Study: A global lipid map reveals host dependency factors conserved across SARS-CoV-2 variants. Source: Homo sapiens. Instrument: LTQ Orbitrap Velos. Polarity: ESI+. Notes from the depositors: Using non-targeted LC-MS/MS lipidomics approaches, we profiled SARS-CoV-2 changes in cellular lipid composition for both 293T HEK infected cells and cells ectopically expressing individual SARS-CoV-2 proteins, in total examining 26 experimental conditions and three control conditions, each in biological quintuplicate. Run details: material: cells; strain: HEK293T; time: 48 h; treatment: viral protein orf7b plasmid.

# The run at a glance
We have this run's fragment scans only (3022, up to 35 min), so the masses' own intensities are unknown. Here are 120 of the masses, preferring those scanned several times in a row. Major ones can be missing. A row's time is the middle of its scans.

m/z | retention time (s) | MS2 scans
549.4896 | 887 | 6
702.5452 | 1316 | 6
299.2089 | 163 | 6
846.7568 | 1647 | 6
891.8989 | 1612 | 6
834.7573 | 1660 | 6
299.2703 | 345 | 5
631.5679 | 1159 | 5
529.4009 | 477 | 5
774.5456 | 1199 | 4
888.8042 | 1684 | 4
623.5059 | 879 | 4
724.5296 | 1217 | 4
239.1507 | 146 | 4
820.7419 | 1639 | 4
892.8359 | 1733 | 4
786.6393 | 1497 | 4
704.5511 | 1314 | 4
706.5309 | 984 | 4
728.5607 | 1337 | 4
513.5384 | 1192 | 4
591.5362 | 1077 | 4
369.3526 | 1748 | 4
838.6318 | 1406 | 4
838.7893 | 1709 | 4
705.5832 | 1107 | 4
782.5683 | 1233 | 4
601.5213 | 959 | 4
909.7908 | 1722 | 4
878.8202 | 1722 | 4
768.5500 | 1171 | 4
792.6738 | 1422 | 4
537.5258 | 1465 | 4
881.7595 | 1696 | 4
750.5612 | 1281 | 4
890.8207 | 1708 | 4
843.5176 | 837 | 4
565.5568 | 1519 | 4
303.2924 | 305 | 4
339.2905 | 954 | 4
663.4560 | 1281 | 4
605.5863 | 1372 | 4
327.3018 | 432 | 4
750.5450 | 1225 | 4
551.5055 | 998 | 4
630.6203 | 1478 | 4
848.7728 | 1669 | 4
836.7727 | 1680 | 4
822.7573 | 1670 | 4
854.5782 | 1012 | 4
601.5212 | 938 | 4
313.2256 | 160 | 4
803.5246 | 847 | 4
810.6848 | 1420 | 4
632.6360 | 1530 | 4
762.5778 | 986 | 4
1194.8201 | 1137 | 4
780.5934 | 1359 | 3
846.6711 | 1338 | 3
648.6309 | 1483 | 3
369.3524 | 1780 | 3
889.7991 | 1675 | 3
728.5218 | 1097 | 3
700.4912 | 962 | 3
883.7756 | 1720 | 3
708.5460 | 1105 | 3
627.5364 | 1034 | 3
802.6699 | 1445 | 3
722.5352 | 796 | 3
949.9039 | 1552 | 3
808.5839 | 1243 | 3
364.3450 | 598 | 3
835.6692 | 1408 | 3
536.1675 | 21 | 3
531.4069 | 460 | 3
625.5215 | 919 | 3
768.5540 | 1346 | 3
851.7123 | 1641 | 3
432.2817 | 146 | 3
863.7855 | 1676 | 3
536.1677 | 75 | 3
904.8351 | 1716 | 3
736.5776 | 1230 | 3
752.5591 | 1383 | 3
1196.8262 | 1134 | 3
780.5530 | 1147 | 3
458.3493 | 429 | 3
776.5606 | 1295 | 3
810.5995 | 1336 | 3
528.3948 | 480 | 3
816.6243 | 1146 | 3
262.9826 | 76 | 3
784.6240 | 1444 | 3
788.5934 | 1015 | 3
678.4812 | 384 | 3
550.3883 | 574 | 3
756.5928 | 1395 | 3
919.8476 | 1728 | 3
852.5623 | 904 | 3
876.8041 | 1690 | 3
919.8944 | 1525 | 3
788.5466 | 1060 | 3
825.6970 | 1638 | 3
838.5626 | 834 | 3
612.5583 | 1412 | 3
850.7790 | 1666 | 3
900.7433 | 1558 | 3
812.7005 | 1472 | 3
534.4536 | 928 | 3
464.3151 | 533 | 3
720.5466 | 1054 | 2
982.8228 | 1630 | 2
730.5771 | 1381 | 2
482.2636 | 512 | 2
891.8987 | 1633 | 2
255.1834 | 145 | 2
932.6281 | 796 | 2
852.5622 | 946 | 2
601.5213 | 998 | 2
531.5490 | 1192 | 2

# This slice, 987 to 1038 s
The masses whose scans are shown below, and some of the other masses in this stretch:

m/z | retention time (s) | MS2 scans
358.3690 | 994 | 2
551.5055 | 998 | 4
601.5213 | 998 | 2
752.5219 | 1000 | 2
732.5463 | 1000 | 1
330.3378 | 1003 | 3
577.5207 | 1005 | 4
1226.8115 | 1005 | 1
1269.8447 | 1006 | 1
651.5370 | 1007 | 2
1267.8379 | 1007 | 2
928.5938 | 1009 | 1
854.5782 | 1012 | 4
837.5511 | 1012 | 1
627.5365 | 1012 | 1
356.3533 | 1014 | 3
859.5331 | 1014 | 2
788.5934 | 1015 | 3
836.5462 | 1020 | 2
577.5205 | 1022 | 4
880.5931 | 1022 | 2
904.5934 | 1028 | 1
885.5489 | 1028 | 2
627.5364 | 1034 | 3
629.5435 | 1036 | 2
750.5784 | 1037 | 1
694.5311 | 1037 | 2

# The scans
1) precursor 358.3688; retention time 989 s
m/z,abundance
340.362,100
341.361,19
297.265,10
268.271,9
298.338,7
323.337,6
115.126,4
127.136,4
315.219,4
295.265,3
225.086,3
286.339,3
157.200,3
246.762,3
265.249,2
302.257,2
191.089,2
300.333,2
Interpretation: Ion formula probably C22H48NO2+. A better scan would help confirm this.

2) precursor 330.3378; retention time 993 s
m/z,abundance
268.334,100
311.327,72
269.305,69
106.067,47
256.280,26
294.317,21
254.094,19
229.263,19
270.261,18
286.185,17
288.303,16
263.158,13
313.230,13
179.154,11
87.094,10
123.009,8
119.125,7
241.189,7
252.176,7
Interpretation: Ion formula probably C20H44NO2+. Much of the strong signal is not assigned to this ion.

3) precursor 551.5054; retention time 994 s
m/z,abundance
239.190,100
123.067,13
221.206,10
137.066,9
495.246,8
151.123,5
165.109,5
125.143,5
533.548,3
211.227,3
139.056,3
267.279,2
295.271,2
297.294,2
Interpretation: Composition C35H67O4+; not identified further. A better scan would help confirm this. Much of the strong signal is not assigned to this ion.

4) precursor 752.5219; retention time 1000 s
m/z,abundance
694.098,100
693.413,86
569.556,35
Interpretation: Composition C40H76NNaO8P+; not identified further. A better scan would help confirm this. Much of the strong signal is not assigned to this ion.

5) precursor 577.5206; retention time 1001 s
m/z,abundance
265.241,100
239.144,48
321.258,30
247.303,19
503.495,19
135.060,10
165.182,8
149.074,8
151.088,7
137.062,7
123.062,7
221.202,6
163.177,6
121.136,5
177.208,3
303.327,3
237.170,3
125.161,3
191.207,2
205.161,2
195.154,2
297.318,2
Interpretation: Ion formula probably C37H69O4+. A better scan would help confirm this. Much of the strong signal is not assigned to this ion.

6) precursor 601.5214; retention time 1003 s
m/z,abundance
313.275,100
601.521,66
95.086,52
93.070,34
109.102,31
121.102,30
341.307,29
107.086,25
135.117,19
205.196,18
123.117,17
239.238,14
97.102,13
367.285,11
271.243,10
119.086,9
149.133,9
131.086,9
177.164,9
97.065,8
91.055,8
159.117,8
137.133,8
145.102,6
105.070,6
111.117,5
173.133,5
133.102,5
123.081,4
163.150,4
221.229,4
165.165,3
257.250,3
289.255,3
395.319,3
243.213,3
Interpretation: Ion formula probably C39H69O4+.
Peak assignments: 91.055 = C7H7+ | 93.070 = C7H9+ | 95.086 = C7H11+ | 97.065 = C6H9O+ | 97.102 = C7H13+ | 105.070 = C8H9+ | 107.086 = C8H11+ | 109.102 = C8H13+ | 111.117 = C8H15+ | 119.086 = C9H11+ | 121.102 = C9H13+ | 123.081 = C8H11O+ | 123.117 = C9H15+ | 131.086 = C10H11+ | 133.102 = C10H13+ | 135.117 = C10H15+ | 137.133 = C10H17+ | 145.102 = C11H13+ | 149.133 = C11H17+ | 159.117 = C12H15+ | 173.133 = C13H17+ | 177.164 = C13H21+ | 205.196 = C15H25+ | 239.238 = C16H31O+ | 271.243 = C20H31+ | 313.275 = C19H37O3+ | 341.307 = C21H41O3+ | 367.285 = C22H39O4+ | 601.521 = C39H69O4+ (precursor)

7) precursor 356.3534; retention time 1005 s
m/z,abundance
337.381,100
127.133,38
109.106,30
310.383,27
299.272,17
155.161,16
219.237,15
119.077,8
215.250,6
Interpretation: Composition C22H46NO2+; not identified further. Much of the strong signal is not assigned to this ion.

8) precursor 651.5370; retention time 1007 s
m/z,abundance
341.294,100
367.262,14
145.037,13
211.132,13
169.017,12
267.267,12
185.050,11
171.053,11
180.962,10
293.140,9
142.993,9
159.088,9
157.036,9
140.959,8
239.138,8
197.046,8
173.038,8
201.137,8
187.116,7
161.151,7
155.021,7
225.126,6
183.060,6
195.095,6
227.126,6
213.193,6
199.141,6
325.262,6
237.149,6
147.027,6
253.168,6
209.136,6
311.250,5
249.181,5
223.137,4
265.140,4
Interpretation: Ion formula probably C43H71O4+. A better scan would help confirm this. Much of the strong signal is not assigned to this ion.

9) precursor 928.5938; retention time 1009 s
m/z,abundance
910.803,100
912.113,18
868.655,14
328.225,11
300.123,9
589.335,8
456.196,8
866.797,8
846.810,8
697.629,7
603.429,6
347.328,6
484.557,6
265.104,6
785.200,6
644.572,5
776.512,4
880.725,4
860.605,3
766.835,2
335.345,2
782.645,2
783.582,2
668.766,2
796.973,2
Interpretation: Ion formula probably C49H87NO13P+. Much of the strong signal is not assigned to this ion.

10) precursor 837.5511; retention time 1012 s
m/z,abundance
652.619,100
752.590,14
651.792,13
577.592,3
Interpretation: Ion formula probably C43H82O13P+. Another ion of the same compound would help confirm this. Much of the strong signal is not assigned to this ion.

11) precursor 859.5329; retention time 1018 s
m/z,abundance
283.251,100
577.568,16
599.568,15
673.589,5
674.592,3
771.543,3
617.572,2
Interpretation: Ion formula probably C43H81NaO13P+. A better scan would help confirm this.

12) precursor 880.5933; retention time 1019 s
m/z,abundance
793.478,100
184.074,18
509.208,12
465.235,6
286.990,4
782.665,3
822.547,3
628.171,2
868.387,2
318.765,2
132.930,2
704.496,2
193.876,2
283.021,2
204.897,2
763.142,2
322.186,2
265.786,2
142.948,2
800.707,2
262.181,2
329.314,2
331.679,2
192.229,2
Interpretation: Ion formula probably C45H87NO13P+. A better scan would help confirm this.

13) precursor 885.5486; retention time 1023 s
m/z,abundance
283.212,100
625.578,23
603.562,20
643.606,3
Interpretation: Ion formula probably C45H83NaO13P+. A better scan would help confirm this. Much of the strong signal is not assigned to this ion.

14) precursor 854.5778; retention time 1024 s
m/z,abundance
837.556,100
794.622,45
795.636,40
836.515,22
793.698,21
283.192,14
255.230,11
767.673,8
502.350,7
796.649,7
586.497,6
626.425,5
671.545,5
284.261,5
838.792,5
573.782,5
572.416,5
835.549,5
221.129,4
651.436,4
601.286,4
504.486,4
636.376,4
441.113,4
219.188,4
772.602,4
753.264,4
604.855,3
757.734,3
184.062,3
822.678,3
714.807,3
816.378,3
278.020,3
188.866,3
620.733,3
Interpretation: Ion formula probably C43H85NO13P+. A better scan would help confirm this.

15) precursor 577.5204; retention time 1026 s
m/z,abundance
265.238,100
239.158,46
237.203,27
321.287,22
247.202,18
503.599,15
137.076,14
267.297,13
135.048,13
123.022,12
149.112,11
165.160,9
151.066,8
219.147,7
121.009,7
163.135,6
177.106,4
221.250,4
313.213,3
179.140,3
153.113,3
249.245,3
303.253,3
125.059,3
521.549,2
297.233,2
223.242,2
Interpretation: Ion formula probably C37H69O4+. A better scan would help confirm this. Much of the strong signal is not assigned to this ion.

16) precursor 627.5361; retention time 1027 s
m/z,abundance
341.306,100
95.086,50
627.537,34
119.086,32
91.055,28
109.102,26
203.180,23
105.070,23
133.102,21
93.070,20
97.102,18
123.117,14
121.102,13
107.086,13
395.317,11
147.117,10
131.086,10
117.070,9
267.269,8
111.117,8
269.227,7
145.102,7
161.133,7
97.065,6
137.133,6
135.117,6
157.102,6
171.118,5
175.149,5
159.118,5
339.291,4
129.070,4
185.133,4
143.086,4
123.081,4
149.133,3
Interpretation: Ion formula probably C41H71O4+.
Peak assignments: 91.055 = C7H7+ | 93.070 = C7H9+ | 95.086 = C7H11+ | 97.065 = C6H9O+ | 97.102 = C7H13+ | 105.070 = C8H9+ | 107.086 = C8H11+ | 109.102 = C8H13+ | 111.117 = C8H15+ | 117.070 = C9H9+ | 119.086 = C9H11+ | 121.102 = C9H13+ | 123.117 = C9H15+ | 131.086 = C10H11+ | 133.102 = C10H13+ | 135.117 = C10H15+ | 137.133 = C10H17+ | 145.102 = C11H13+ | 147.117 = C11H15+ | 157.102 = C12H13+ | 159.118 = C12H15+ | 161.133 = C12H17+ | 171.118 = C13H15+ | 175.149 = C13H19+ | 203.180 = C15H23+ | 267.269 = C18H35O+ | 269.227 = C20H29+ | 339.291 = C21H39O3+ | 341.306 = C21H41O3+ | 395.317 = C24H43O4+ | 627.537 = C41H71O4+ (precursor)

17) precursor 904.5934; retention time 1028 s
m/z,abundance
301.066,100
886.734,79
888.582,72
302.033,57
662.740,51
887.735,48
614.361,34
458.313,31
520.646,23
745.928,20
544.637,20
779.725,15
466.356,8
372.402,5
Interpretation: Ion formula probably C47H87NO13P+. Much of the strong signal is not assigned to this ion.

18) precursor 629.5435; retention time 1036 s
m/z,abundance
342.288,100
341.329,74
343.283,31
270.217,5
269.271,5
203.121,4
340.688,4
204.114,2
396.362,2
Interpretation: Ion formula probably C41H71O4+. The selected precursor is its M+2 isotope peak.

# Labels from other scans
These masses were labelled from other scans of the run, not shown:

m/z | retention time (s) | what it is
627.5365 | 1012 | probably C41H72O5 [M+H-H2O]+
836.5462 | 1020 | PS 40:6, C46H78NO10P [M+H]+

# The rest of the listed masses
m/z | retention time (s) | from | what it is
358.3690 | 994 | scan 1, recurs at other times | tentatively C22H48NO2+ (perhaps background, or a peak's tail)
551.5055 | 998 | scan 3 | probably C35H67O4+ (the spectrum may be mixed)
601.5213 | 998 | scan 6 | tentatively C39H69O4+
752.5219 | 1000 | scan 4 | probably C40H76NNaO8P+ (the spectrum may be mixed)
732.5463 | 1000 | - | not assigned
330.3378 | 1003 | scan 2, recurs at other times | tentatively C20H44NO2+ (the spectrum may be mixed) (perhaps background, or a peak's tail)
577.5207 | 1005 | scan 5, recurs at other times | tentatively C37H69O4+ (the spectrum may be mixed) (perhaps background, or a peak's tail)
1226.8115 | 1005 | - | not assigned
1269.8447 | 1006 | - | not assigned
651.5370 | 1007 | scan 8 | tentatively C43H71O4+ (the spectrum may be mixed)
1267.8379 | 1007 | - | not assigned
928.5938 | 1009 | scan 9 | tentatively C49H87NO13P+ (the spectrum may be mixed)
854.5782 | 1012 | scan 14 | tentatively C43H85NO13P+
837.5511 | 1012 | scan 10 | tentatively C43H82O13P+ (the spectrum may be mixed)
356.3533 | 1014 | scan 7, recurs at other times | probably C22H46NO2+ (the spectrum may be mixed) (perhaps background, or a peak's tail)
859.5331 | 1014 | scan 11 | tentatively C43H81NaO13P+
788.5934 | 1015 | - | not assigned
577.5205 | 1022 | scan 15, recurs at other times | tentatively C37H69O4+ (the spectrum may be mixed) (perhaps background, or a peak's tail)
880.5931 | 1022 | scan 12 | tentatively C45H87NO13P+
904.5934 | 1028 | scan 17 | tentatively C47H87NO13P+ (the spectrum may be mixed)
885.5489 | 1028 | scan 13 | tentatively C45H83NaO13P+ (the spectrum may be mixed)
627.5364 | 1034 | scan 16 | tentatively C41H71O4+
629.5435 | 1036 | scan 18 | perhaps an isotope peak of C41H71O4+
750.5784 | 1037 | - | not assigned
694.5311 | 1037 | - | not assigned